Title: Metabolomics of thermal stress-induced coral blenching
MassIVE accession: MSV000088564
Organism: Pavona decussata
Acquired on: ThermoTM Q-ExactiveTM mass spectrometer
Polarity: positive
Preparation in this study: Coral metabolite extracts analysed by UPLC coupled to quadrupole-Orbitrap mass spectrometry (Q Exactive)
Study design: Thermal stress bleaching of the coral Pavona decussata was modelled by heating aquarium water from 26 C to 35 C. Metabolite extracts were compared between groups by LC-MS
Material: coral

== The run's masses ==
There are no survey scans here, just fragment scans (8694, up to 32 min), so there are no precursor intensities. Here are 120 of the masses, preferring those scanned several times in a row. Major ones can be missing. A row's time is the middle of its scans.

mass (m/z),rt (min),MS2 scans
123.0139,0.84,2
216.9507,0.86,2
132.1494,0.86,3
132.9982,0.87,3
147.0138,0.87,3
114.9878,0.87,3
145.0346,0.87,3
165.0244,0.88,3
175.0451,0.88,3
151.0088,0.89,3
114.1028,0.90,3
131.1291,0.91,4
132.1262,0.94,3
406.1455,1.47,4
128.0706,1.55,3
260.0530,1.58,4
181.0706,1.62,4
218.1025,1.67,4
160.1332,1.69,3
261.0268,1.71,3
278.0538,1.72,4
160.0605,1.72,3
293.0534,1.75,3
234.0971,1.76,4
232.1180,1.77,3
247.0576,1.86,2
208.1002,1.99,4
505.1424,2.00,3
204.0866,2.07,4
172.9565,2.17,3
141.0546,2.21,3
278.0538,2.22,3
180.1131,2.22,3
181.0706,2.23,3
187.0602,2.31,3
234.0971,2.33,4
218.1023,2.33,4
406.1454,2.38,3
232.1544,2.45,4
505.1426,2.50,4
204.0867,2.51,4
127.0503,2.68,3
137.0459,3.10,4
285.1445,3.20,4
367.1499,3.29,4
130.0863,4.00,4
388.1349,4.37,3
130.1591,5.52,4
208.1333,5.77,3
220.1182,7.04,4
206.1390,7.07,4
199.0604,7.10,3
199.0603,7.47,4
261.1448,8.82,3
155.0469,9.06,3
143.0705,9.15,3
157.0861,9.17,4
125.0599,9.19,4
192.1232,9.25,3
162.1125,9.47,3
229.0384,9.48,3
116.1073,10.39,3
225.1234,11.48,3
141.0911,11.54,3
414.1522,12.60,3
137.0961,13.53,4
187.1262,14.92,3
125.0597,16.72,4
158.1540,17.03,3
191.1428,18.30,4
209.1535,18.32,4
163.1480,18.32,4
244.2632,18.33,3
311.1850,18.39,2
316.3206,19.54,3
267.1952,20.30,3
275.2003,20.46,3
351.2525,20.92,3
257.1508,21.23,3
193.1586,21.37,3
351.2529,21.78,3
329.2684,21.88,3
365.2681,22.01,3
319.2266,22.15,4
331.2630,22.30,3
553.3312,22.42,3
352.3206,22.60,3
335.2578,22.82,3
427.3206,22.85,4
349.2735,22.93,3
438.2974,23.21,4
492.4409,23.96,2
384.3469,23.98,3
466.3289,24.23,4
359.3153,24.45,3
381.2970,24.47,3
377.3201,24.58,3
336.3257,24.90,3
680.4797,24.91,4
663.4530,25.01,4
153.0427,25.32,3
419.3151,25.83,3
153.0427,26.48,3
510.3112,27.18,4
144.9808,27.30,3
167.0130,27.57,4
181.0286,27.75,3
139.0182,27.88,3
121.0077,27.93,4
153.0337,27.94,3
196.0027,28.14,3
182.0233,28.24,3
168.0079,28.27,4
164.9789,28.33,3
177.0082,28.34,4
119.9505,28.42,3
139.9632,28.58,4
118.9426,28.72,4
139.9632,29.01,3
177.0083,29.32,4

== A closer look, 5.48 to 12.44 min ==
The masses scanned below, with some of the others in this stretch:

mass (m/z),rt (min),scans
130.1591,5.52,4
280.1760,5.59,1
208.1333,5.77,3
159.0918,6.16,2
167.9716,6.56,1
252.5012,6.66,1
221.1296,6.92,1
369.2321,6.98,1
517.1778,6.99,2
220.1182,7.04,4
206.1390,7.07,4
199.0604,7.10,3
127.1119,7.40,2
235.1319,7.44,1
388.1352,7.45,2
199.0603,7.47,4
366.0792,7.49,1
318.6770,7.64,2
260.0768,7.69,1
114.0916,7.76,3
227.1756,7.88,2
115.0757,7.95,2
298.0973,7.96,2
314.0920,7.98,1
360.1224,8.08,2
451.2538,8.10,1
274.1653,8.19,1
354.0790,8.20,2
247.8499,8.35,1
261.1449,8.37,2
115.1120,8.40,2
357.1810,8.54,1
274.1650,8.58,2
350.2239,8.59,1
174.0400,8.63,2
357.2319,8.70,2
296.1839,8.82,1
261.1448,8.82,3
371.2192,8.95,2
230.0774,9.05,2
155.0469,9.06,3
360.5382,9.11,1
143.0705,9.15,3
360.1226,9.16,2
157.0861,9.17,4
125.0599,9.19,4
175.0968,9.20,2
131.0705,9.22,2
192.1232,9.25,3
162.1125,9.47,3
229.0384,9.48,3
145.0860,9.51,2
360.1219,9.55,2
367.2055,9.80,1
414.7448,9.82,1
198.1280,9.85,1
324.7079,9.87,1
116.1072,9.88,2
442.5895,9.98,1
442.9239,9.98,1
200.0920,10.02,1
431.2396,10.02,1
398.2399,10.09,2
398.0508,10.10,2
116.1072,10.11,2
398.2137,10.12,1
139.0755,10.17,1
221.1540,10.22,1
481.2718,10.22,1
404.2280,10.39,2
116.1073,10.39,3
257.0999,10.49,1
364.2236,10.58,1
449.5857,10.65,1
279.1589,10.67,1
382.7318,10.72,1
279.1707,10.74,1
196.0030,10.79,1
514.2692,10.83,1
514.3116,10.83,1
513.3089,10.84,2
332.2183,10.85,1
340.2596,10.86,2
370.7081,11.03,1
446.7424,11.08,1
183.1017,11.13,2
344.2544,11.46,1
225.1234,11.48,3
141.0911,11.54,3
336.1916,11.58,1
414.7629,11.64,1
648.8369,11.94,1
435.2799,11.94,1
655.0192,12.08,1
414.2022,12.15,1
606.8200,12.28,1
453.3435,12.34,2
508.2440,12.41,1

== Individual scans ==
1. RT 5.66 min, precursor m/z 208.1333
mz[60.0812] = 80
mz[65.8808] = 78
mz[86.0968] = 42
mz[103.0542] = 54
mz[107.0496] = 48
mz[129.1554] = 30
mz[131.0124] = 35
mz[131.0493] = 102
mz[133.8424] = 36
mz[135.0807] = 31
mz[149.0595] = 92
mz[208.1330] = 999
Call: Composition C12H18NO2+; not identified further. Confidence 1.00.
Peaks:
- 60.0812 C3H10N+ loss of C9H8O2
- 86.0968 C5H12N+ loss of C7H6O2
- 103.0542 C8H7+ loss of C4H11NO2
- 107.0496 C7H7O+ loss of C5H11NO
- 131.0493 C9H7O+
- 135.0807 C9H11O+ loss of C3H7NO
- 149.0595 C9H9O2+ loss of C3H9N
- 208.1330 precursor
Structure candidates for C12H17NO2 [M+H]+, most likely first:
- Phenylalanine betaine, C[N+](C)(C)C(Cc1ccccc1)C(=O)[O-] (0.17)
- something else (0.83)

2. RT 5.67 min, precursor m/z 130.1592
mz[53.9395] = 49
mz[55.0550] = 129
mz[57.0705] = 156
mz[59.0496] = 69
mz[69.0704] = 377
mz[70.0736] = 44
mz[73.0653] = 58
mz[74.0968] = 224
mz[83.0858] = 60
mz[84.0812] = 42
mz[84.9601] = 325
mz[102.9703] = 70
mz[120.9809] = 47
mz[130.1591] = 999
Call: Composition C8H20N+; not identified further. Confidence 0.98. Likely class: Organonitrogen compounds.
Peaks:
- 55.0550 C4H7+
- 57.0705 C4H9+ loss of C4H11N
- 69.0704 C5H9+
- 74.0968 C4H12N+ loss of C4H8
- 130.1591 precursor

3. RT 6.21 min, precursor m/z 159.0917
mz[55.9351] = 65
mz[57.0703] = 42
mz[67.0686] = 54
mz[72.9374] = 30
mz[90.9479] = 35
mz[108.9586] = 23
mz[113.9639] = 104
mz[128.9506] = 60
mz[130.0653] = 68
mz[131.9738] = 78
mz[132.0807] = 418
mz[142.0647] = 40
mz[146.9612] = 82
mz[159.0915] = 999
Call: Composition C10H11N2+; not identified further. Confidence 0.96.
Peaks:
- 130.0653 C9H8N+ loss of CH3N
- 132.0807 C9H10N+ loss of HCN
- 142.0647 C10H8N+ loss of NH3
- 159.0915 precursor

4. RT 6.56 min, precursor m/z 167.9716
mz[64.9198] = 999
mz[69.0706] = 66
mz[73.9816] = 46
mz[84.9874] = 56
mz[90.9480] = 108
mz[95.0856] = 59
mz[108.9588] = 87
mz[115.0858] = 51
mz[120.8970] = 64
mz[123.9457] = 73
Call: Likely inorganic or metal-containing ion. Confidence 0.80.

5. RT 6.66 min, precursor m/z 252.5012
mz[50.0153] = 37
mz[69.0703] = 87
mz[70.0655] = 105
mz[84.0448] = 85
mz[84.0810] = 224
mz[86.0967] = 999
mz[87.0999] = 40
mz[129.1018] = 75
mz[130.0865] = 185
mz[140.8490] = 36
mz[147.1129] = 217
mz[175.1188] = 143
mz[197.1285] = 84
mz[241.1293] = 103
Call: Formula: undetermined. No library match.

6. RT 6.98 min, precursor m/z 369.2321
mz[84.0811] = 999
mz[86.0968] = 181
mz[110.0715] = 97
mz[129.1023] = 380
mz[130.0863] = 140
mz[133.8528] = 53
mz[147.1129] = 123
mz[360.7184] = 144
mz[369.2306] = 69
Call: Candidate ion formulas, none certain: C18H33N4O2S+ 0.73. If right, neutral C18H32N4O2S, [M+H]+. Under C18H33N4O2S+: assigned ions: 147.1129 C6H15N2O2+, 130.0863 C6H12NO2+, 129.1023 C6H13N2O+, 110.0715 C5H8N3+, 86.0968 C5H12N+, 84.0811 C5H10N+. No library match.

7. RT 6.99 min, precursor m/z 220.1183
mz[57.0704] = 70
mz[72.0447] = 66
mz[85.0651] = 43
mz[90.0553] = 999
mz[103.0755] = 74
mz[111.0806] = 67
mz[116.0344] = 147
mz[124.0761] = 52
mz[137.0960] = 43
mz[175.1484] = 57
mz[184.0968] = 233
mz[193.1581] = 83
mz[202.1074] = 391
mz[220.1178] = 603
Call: [M+H]+ of pantothenic acid (C9H17NO5); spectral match. CC(C)(CO)C(O)C(=O)NCCC(=O)O. Belongs to Organic oxygen compounds > Organooxygen compounds.
Peaks:
- 72.0447 C3H6NO+ loss of C6H12O4
- 85.0651 C5H9O+ loss of C4H9NO4
- 90.0553 C3H8NO2+ loss of C6H10O3
- 103.0755 C5H11O2+ (piece *C(O)C(C)(C)CO)
- 116.0344 C4H6NO3+ (piece *C(=O)NCCC(=O)O)
- 124.0761 C7H10NO+
- 184.0968 C9H14NO3+ loss of 2 H2O
- 202.1074 C9H16NO4+ loss of H2O
- 220.1178 precursor

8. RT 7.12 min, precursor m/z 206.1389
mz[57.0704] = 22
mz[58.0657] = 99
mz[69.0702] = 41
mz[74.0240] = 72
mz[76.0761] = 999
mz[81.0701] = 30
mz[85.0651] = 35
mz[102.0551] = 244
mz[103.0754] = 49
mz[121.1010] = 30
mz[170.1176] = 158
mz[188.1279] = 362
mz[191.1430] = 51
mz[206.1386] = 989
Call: C9H19NO4, seen as [M+H]+. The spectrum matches Dexpanthenol, CC(C)(CO)C(O)C(=O)NCCCO (MSI level 2). Belongs to Lipids and lipid-like molecules / Fatty Acyls.
Peaks:
- 57.0704 C4H9+ loss of C5H11NO4
- 58.0657 C3H8N+ loss of C6H12O4
- 69.0702 C5H9+ loss of C4H11NO4
- 74.0240 C2H4NO2+ loss of C7H16O2
- 76.0761 C3H10NO+ loss of C6H10O3
- 85.0651 C5H9O+ loss of C4H11NO3
- 102.0551 C4H8NO2+ (piece *C(=O)NCCCO)
- 103.0754 C5H11O2+ (piece *C(O)C(C)(C)CO)
- 170.1176 C9H16NO2+ loss of 2 H2O
- 188.1279 C9H18NO3+ loss of H2O
- 206.1386 precursor

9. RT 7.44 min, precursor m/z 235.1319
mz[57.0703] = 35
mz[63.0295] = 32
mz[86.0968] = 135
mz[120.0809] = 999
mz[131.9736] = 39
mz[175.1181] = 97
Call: Low-mass fragments fit 86.0968 C5H12N+. Formula: undetermined. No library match.

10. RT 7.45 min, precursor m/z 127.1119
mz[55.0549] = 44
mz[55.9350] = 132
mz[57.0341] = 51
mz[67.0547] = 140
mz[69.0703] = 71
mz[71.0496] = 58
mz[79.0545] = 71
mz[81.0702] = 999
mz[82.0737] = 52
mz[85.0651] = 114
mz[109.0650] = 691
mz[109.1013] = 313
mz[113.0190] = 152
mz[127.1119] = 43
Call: C8H15O+; most likely C8H14O as [M+H]+. No structure assigned. Confidence 0.95.
Peaks:
- 55.0549 C4H7+ loss of C4H8O
- 57.0341 C3H5O+ loss of C5H10
- 67.0547 C5H7+ loss of C3H8O
- 69.0703 C5H9+ loss of C3H6O
- 71.0496 C4H7O+ loss of C4H8
- 79.0545 C6H7+
- 81.0702 C6H9+ loss of C2H6O
- 85.0651 C5H9O+ loss of C3H6
- 109.1013 C8H13+ loss of H2O
- 127.1119 precursor

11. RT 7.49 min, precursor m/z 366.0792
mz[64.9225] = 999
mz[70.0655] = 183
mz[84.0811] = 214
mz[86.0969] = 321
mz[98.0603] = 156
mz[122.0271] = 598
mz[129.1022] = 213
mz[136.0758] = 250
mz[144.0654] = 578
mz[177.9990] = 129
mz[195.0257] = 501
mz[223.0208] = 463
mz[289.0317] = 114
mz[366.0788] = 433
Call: Low-mass fragments fit 144.0654 C6H10NO3+, 136.0758 C8H10NO+, 129.1022 C6H13N2O+, 98.0603 C5H8NO+, 86.0969 C5H12N+, 84.0811 C5H10N+, 70.0655 C4H8N+. Commonly read as 136.0758 (tyrosine immonium), 86.0969 (leucine or isoleucine immonium), 84.0811 (lysine or pipecolate immonium), though other structures fit. Formula: undetermined. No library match.

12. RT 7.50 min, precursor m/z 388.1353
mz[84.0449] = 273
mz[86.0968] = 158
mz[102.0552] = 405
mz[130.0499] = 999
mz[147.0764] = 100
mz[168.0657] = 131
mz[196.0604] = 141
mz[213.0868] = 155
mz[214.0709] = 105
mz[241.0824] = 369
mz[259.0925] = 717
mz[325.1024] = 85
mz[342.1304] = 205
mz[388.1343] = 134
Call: Composition C15H22N3O9+; not identified further. Confidence 0.93. Likely class: Carboxylic acids and derivatives.
Peaks:
- 84.0449 C4H6NO+
- 86.0968 C5H12N+
- 102.0552 C4H8NO2+
- 130.0499 C5H8NO3+
- 147.0764 C5H11N2O3+
- 168.0657 C8H10NO3+
- 196.0604 C9H10NO4+ loss of C6H12N2O5
- 213.0868 C9H13N2O4+ loss of C6H9NO5
- 214.0709 C9H12NO5+ loss of C6H10N2O4
- 241.0824 C10H13N2O5+ loss of C5H9NO4
- 259.0925 C10H15N2O6+ loss of C5H7NO3
- 325.1024 C14H17N2O7+ loss of CH5NO2
- 342.1304 C14H20N3O7+ loss of CH2O2
- 388.1343 precursor

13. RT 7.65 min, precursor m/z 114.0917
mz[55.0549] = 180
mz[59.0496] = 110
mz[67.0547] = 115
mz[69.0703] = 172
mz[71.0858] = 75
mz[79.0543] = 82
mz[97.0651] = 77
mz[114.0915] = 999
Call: Composition C6H12NO+; not identified further. Confidence 1.00.
Peaks:
- 55.0549 C4H7+ loss of C2H5NO
- 59.0496 C3H7O+ loss of C3H5N
- 67.0547 C5H7+ loss of CH5NO
- 69.0703 C5H9+ loss of CH3NO
- 71.0858 C5H11+ loss of HNCO
- 79.0543 C6H7+ loss of H2O + NH3
- 97.0651 C6H9O+ loss of NH3
- 114.0915 precursor

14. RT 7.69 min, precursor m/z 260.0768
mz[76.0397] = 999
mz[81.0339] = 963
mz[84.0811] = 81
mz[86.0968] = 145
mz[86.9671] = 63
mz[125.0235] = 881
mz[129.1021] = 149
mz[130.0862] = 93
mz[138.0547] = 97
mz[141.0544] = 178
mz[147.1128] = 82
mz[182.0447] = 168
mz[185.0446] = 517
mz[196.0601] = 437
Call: C10H14NO7+; most likely C10H13NO7 as [M+H]+. No structure assigned. Confidence 0.92. Likely class: Carboxylic acids and derivatives.
Peaks:
- 76.0397 C2H6NO2+ loss of C8H8O5
- 81.0339 C5H5O+ loss of C5H9NO6
- 84.0811 C5H10N+ loss of C5H4O7
- 125.0235 C6H5O3+ loss of C4H9NO4
- 130.0862 C6H12NO2+ loss of C4H2O5
- 138.0547 C7H8NO2+ loss of C3H6O5
- 141.0544 C7H9O3+ loss of C3H5NO4
- 182.0447 C8H8NO4+ loss of C2H6O3
- 185.0446 C8H9O5+ loss of C2H5NO2
- 196.0601 C9H10NO4+ loss of CH2O2 + H2O

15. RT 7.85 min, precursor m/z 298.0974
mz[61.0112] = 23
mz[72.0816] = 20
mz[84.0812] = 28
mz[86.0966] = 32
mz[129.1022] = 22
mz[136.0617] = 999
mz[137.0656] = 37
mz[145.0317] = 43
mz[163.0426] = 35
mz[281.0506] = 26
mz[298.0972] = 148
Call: C11H15N5O3S, seen as [M+H]+. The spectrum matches 5'-methylthioadenosine, CSCC1OC(n2cnc3c(N)ncnc32)C(O)C1O (MSI level 2). Compound class: Nucleosides, nucleotides, and analogues / 5-deoxyribonucleosides.
Peaks:
- 61.0112 C2H5S+
- 136.0617 C5H6N5+ protonated adenine
- 145.0317 C6H9O2S+ loss of C5H7N5O
- 163.0426 C6H11O3S+ (piece *C1OC(CSC)C(O)C1O)
- 298.0972 precursor

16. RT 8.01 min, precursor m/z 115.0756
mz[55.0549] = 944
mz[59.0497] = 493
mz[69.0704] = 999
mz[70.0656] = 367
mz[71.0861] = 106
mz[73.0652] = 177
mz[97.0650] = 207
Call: Losses from the precursor: H2O to 97.0650, C2H2O to 73.0652, CH2O2 to 69.0704, C2H4O2 to 55.0549. Low-mass fragments fit 97.0650 C6H9O+, 73.0652 C4H9O+, 71.0861 C5H11+, 70.0656 C4H8N+, 69.0704 C5H9+, 59.0497 C3H7O+, 55.0549 C4H7+. Commonly read as 70.0656 (proline immonium), though other structures fit. Formula: undetermined. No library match.

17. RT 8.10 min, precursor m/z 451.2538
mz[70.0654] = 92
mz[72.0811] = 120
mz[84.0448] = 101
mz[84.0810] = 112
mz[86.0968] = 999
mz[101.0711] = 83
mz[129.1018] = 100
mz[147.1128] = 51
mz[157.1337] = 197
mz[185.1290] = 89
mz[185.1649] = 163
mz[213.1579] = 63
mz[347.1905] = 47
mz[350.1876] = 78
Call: Low-mass fragments fit 157.1337 C8H17N2O+, 147.1128 C6H15N2O2+, 101.0711 C4H9N2O+, 86.0968 C5H12N+, 84.0810 C5H10N+, 84.0448 C4H6NO+, 72.0811 C4H10N+, 70.0654 C4H8N+. Commonly read as 86.0968 (leucine or isoleucine immonium), though other structures fit. Formula: undetermined. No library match.

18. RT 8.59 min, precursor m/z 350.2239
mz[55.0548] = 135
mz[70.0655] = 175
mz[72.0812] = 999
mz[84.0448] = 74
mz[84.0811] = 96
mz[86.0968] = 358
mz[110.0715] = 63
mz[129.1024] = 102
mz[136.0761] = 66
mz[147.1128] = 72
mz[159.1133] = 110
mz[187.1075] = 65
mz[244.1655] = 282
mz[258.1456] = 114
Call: Low-mass fragments fit 159.1133 C7H15N2O2+, 147.1128 C6H15N2O2+, 136.0761 C8H10NO+, 129.1024 C6H13N2O+, 110.0715 C5H8N3+, 86.0968 C5H12N+, 84.0811 C5H10N+, 84.0448 C4H6NO+, 72.0812 C4H10N+, 70.0655 C4H8N+, 55.0548 C4H7+. Commonly read as 86.0968 (leucine or isoleucine immonium), 70.0655 (proline immonium), though other structures fit. Formula: undetermined. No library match.

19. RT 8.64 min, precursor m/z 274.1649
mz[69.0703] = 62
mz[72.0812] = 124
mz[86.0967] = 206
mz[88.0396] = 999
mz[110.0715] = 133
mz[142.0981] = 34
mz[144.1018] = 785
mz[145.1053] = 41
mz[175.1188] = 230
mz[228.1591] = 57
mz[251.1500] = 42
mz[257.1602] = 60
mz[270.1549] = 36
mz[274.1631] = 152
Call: Best ion formula, uncertain: C13H24NO5+. Confidence 0.50.
Peaks:
- 69.0703 C5H9+
- 72.0812 C4H10N+
- 86.0967 C5H12N+ loss of C8H12O5
- 88.0396 C3H6NO2+ loss of C10H18O3
- 144.1018 C7H14NO2+ loss of C6H10O3
- 228.1591 C12H22NO3+ loss of CH2O2
- 274.1631 precursor

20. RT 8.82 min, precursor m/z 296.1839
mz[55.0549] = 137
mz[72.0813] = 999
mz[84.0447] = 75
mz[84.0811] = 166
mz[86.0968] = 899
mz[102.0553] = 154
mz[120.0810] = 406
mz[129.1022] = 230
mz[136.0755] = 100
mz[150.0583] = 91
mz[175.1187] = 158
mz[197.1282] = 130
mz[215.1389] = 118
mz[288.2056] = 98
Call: Low-mass fragments fit 129.1022 C6H13N2O+, 120.0810 C8H10N+, 102.0553 C4H8NO2+, 86.0968 C5H12N+, 84.0811 C5H10N+, 84.0447 C4H6NO+, 72.0813 C4H10N+, 55.0549 C4H7+. Commonly read as 120.0810 (phenylalanine immonium), 86.0968 (leucine or isoleucine immonium), 84.0811 (lysine or pipecolate immonium), though other structures fit. Formula: undetermined. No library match.

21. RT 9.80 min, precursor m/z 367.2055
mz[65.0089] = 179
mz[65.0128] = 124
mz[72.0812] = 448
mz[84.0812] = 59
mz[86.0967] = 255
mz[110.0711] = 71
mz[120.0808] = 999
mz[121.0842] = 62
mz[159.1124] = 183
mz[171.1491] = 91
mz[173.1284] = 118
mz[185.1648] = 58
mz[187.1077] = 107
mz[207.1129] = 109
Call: Low-mass fragments fit 120.0808 C8H10N+, 110.0711 C5H8N3+, 86.0967 C5H12N+, 84.0812 C5H10N+, 72.0812 C4H10N+. Commonly read as 120.0808 (phenylalanine immonium), 86.0967 (leucine or isoleucine immonium), though other structures fit. Formula: undetermined. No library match.

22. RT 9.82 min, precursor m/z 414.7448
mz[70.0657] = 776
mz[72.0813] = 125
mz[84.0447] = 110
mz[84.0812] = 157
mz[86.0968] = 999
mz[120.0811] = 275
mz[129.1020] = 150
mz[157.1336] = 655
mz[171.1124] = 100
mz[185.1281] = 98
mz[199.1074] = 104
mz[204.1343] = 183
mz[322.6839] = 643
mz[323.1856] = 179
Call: Low-mass fragments fit 157.1336 C8H17N2O+, 120.0811 C8H10N+, 86.0968 C5H12N+, 84.0812 C5H10N+, 84.0447 C4H6NO+, 72.0813 C4H10N+, 70.0657 C4H8N+. Commonly read as 120.0811 (phenylalanine immonium), 86.0968 (leucine or isoleucine immonium), 84.0812 (lysine or pipecolate immonium), though other structures fit. Formula: undetermined. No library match.

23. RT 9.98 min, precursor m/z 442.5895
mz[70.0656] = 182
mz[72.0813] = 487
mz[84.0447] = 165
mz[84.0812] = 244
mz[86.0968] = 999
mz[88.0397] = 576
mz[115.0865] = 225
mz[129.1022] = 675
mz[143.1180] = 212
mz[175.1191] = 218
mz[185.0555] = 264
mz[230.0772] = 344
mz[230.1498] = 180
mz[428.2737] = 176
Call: Low-mass fragments fit 143.1180 C7H15N2O+, 129.1022 C6H13N2O+, 115.0865 C5H11N2O+, 88.0397 C3H6NO2+, 86.0968 C5H12N+, 84.0812 C5H10N+, 84.0447 C4H6NO+, 72.0813 C4H10N+, 70.0656 C4H8N+. Commonly read as 86.0968 (leucine or isoleucine immonium), 84.0812 (lysine or pipecolate immonium), 84.0447 (glutamate or glutamine fragment), though other structures fit. Formula: undetermined. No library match.

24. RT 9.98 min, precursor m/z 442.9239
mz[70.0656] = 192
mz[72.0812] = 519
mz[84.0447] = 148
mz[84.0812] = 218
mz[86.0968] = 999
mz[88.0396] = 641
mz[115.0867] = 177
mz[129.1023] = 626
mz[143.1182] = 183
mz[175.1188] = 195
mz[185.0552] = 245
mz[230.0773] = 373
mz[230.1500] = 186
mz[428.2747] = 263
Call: Low-mass fragments fit 143.1182 C7H15N2O+, 129.1023 C6H13N2O+, 115.0867 C5H11N2O+, 88.0396 C3H6NO2+, 86.0968 C5H12N+, 84.0812 C5H10N+, 84.0447 C4H6NO+, 72.0812 C4H10N+, 70.0656 C4H8N+. Commonly read as 86.0968 (leucine or isoleucine immonium), 84.0812 (lysine or pipecolate immonium), 70.0656 (proline immonium), though other structures fit. Formula: undetermined. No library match.

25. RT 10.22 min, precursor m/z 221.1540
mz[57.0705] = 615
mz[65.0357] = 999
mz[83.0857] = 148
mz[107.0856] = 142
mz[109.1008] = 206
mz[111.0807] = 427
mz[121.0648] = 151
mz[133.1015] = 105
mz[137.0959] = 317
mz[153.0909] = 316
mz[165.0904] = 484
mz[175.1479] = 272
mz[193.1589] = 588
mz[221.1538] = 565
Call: C14H21O2+; most likely C14H20O2 as [M+H]+. No structure assigned. Confidence 0.76.
Peaks:
- 57.0705 C4H9+ loss of C10H12O2
- 83.0857 C6H11+ loss of C8H10O2
- 107.0856 C8H11+ loss of C6H10O2
- 109.1008 C8H13+ loss of C6H8O2
- 111.0807 C7H11O+ loss of C7H10O
- 121.0648 C8H9O+ loss of C6H12O
- 133.1015 C10H13+ loss of C4H8O2
- 137.0959 C9H13O+ loss of C5H8O
- 153.0909 C9H13O2+ loss of C5H8
- 165.0904 C10H13O2+ loss of C4H8
- 175.1479 C13H19+ loss of CH2O2
- 193.1589 C13H21O+ loss of CO
- 221.1538 precursor
Structure candidates for C14H20O2 [M+H]+, most likely first:
- 2,6-Di-tert-butyl-1,4-benzoquinone, CC(C)(C)C1=CC(=O)C=C(C(C)(C)C)C1=O (0.14)
- 3,5-Di-tert-butyl-o-benzoquinone, CC(C)(C)C1=CC(=O)C(=O)C(C(C)(C)C)=C1 (0.07)
- CC(C)(C)C1=CC(=O)C(C(C)(C)C)=CC1=O (0.05)
- something else (0.74)

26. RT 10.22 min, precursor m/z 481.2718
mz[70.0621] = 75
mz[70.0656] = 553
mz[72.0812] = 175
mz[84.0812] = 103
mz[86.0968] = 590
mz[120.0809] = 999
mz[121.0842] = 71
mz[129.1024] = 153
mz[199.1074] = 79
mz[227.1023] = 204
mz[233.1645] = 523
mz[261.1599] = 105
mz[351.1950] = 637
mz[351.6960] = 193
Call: Low-mass fragments fit 129.1024 C6H13N2O+, 120.0809 C8H10N+, 86.0968 C5H12N+, 84.0812 C5H10N+, 72.0812 C4H10N+, 70.0656 C4H8N+. Commonly read as 120.0809 (phenylalanine immonium), 86.0968 (leucine or isoleucine immonium), 70.0656 (proline immonium), though other structures fit. Formula: undetermined. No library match.

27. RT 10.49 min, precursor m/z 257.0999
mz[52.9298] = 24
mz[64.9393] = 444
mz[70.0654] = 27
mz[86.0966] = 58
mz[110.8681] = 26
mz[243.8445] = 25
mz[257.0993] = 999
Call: Low-mass fragments fit 86.0966 C5H12N+, 70.0654 C4H8N+. Formula: undetermined. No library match.

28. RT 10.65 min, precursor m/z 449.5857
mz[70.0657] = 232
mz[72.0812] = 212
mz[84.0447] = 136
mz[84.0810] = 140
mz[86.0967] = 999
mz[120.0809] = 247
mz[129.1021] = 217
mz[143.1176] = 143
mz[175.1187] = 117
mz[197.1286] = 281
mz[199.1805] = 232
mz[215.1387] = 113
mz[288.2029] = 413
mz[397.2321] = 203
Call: Low-mass fragments fit 120.0809 C8H10N+, 86.0967 C5H12N+, 84.0810 C5H10N+, 84.0447 C4H6NO+, 72.0812 C4H10N+, 70.0657 C4H8N+. Commonly read as 120.0809 (phenylalanine immonium), 86.0967 (leucine or isoleucine immonium), 70.0657 (proline immonium), though other structures fit. Formula: undetermined. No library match.

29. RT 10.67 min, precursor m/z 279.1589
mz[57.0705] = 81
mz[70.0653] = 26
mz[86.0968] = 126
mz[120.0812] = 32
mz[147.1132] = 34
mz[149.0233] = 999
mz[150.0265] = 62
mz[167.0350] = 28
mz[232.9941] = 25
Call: Low-mass fragments fit 86.0968 C5H12N+, 57.0705 C4H9+. Formula: undetermined. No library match.

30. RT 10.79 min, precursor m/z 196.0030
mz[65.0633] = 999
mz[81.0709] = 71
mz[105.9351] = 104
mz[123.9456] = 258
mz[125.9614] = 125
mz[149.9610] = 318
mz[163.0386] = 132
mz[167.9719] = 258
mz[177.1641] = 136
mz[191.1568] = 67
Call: Losses from the precursor: C2H4 to 167.9719, C2H6O to 149.9610. Formula: undetermined. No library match.

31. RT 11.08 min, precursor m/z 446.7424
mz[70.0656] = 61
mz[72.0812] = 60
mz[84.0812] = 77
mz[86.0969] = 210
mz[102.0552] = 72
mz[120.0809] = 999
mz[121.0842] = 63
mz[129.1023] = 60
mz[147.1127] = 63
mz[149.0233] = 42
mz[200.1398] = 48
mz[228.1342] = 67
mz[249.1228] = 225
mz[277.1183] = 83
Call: Low-mass fragments fit 147.1127 C6H15N2O2+, 129.1023 C6H13N2O+, 120.0809 C8H10N+, 102.0552 C4H8NO2+, 86.0969 C5H12N+, 84.0812 C5H10N+, 72.0812 C4H10N+, 70.0656 C4H8N+. Commonly read as 120.0809 (phenylalanine immonium), 86.0969 (leucine or isoleucine immonium), though other structures fit. Formula: undetermined. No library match.

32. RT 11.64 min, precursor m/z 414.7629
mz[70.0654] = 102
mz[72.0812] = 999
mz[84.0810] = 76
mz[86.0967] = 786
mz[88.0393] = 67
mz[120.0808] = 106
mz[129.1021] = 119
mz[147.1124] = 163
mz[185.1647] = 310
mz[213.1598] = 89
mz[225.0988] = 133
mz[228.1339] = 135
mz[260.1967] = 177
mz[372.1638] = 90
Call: Low-mass fragments fit 129.1021 C6H13N2O+, 120.0808 C8H10N+, 88.0393 C3H6NO2+, 86.0967 C5H12N+, 84.0810 C5H10N+, 72.0812 C4H10N+, 70.0654 C4H8N+. Commonly read as 86.0967 (leucine or isoleucine immonium), though other structures fit. Formula: undetermined. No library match.

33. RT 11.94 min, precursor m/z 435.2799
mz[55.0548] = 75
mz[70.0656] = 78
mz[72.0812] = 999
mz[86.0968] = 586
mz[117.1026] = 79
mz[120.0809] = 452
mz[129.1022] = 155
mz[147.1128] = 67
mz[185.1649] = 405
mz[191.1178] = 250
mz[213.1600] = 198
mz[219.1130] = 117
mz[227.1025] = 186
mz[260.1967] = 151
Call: Low-mass fragments fit 147.1128 C6H15N2O2+, 129.1022 C6H13N2O+, 120.0809 C8H10N+, 117.1026 C5H13N2O+, 86.0968 C5H12N+, 72.0812 C4H10N+, 70.0656 C4H8N+, 55.0548 C4H7+. Commonly read as 120.0809 (phenylalanine immonium), 86.0968 (leucine or isoleucine immonium), though other structures fit. Formula: undetermined. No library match.

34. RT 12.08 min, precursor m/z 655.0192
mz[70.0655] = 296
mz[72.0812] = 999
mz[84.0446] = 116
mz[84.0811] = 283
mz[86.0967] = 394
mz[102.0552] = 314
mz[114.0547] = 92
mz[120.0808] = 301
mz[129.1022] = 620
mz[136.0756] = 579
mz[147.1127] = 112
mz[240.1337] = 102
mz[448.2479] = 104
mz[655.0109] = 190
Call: Low-mass fragments fit 147.1127 C6H15N2O2+, 136.0756 C8H10NO+, 129.1022 C6H13N2O+, 120.0808 C8H10N+, 114.0547 C5H8NO2+, 102.0552 C4H8NO2+, 86.0967 C5H12N+, 84.0811 C5H10N+, 84.0446 C4H6NO+, 72.0812 C4H10N+, 70.0655 C4H8N+. Commonly read as 136.0756 (tyrosine immonium), 120.0808 (phenylalanine immonium), 86.0967 (leucine or isoleucine immonium), though other structures fit. Formula: undetermined. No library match.

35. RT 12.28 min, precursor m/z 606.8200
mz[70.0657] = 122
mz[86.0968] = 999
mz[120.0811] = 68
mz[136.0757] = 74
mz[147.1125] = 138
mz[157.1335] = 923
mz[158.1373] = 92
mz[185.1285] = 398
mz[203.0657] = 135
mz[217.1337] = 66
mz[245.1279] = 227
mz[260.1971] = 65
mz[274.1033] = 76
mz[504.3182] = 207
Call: Low-mass fragments fit 157.1335 C8H17N2O+, 147.1125 C6H15N2O2+, 136.0757 C8H10NO+, 120.0811 C8H10N+, 86.0968 C5H12N+, 70.0657 C4H8N+. Commonly read as 86.0968 (leucine or isoleucine immonium), though other structures fit. Formula: undetermined. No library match.

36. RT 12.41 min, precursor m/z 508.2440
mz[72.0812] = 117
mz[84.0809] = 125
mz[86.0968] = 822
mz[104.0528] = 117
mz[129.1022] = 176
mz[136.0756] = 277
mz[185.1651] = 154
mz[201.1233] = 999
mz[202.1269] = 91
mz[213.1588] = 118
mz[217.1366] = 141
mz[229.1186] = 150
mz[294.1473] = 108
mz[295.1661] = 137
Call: Low-mass fragments fit 136.0756 C8H10NO+, 129.1022 C6H13N2O+, 86.0968 C5H12N+, 84.0809 C5H10N+, 72.0812 C4H10N+. Commonly read as 136.0756 (tyrosine immonium), 86.0968 (leucine or isoleucine immonium), though other structures fit. Formula: undetermined. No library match.

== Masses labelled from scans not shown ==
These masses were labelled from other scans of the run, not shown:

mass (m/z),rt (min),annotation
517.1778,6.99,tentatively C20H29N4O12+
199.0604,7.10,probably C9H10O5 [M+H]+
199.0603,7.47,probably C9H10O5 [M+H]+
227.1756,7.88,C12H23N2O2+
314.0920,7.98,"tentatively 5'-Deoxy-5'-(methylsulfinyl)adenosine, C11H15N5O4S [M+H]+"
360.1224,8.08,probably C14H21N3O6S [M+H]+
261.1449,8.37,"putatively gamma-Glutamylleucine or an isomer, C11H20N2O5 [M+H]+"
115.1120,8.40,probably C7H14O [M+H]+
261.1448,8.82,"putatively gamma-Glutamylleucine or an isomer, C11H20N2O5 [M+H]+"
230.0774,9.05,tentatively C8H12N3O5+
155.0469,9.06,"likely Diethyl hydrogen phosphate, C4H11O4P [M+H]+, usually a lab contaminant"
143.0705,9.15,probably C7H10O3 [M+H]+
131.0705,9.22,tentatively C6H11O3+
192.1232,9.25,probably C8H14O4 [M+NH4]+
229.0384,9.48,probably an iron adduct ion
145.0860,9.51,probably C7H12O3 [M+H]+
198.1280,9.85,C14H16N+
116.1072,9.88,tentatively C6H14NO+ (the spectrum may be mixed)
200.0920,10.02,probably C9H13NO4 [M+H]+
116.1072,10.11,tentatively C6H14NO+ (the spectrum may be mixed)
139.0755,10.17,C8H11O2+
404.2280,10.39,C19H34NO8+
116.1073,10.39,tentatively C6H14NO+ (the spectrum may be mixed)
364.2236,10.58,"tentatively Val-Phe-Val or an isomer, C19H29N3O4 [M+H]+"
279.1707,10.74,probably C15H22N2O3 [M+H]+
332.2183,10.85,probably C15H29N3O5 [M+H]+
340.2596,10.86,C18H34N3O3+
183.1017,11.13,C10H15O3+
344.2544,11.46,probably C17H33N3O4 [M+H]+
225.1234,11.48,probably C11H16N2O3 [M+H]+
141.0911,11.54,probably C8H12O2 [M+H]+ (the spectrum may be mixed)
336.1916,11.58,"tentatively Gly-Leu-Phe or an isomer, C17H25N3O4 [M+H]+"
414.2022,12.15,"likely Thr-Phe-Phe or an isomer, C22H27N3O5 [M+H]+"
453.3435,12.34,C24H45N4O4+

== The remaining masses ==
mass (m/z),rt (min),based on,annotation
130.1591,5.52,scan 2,C8H20N+
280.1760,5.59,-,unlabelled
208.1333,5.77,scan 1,C12H18NO2+
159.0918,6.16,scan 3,C10H11N2+
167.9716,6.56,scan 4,probably an inorganic or metal-containing ion
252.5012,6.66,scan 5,unlabelled
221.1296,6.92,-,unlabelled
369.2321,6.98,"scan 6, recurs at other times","unlabelled (perhaps background, or a peak's tail)"
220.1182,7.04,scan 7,"putatively pantothenic acid, C9H17NO5 [M+H]+"
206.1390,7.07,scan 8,"putatively Dexpanthenol, C9H19NO4 [M+H]+"
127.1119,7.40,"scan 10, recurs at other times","probably C8H14O [M+H]+ (perhaps background, or a peak's tail)"
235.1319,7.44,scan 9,unlabelled
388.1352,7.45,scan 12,C15H22N3O9+
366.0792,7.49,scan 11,unlabelled
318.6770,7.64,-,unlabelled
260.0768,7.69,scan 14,probably C10H13NO7 [M+H]+
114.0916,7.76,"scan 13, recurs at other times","C6H12NO+ (perhaps background, or a peak's tail)"
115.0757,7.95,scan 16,unlabelled
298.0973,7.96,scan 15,"putatively 5'-methylthioadenosine, C11H15N5O3S [M+H]+"
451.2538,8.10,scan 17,unlabelled
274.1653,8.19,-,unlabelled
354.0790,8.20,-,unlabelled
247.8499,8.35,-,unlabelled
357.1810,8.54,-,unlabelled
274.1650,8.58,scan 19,tentatively C13H24NO5+
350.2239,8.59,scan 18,unlabelled
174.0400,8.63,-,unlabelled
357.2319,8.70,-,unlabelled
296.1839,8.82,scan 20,unlabelled
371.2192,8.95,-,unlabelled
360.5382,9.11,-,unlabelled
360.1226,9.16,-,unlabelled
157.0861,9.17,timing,probably [M+H-H2O]+ of the molecule that gives 192.1232 (C8H14O4)
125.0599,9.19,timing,probably [M+H-H2O]+ of the molecule that gives 143.0705 (C7H10O3)
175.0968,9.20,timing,probably [M+H]+ of the molecule that gives 192.1232 (C8H14O4)
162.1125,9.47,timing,probably [M+NH4]+ of the molecule that gives 145.0860 (C7H12O3)
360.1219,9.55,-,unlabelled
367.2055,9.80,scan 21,unlabelled
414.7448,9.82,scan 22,unlabelled
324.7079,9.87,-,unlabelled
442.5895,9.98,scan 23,unlabelled
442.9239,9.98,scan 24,unlabelled
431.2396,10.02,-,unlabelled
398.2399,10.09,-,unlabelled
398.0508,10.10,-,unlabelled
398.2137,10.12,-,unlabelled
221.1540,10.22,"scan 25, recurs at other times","probably C14H20O2 [M+H]+ (perhaps background, or a peak's tail)"
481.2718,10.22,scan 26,unlabelled
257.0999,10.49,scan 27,unlabelled
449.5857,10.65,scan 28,unlabelled
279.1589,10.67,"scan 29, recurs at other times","unlabelled (perhaps background, or a peak's tail)"
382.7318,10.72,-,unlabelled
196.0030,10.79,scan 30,unlabelled
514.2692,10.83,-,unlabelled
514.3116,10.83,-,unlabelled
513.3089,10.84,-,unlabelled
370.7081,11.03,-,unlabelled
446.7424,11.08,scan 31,unlabelled
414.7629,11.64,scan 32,unlabelled
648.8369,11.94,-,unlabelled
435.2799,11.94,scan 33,unlabelled
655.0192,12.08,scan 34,unlabelled
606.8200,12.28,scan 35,unlabelled
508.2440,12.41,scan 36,unlabelled

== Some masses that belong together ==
- At 9.15 min, 2 masses probably come from one molecule, C7H10O3: 143.0705 [M+H]+ and 125.0599 [M+H-H2O]+.
- At 9.25 min, 3 masses probably come from one molecule, C8H14O4: 192.1232 [M+NH4]+, 175.0968 [M+H]+ and 157.0861 [M+H-H2O]+.
- At 9.51 min, 2 masses probably come from one molecule, C7H12O3: 145.0860 [M+H]+ and 162.1125 [M+NH4]+.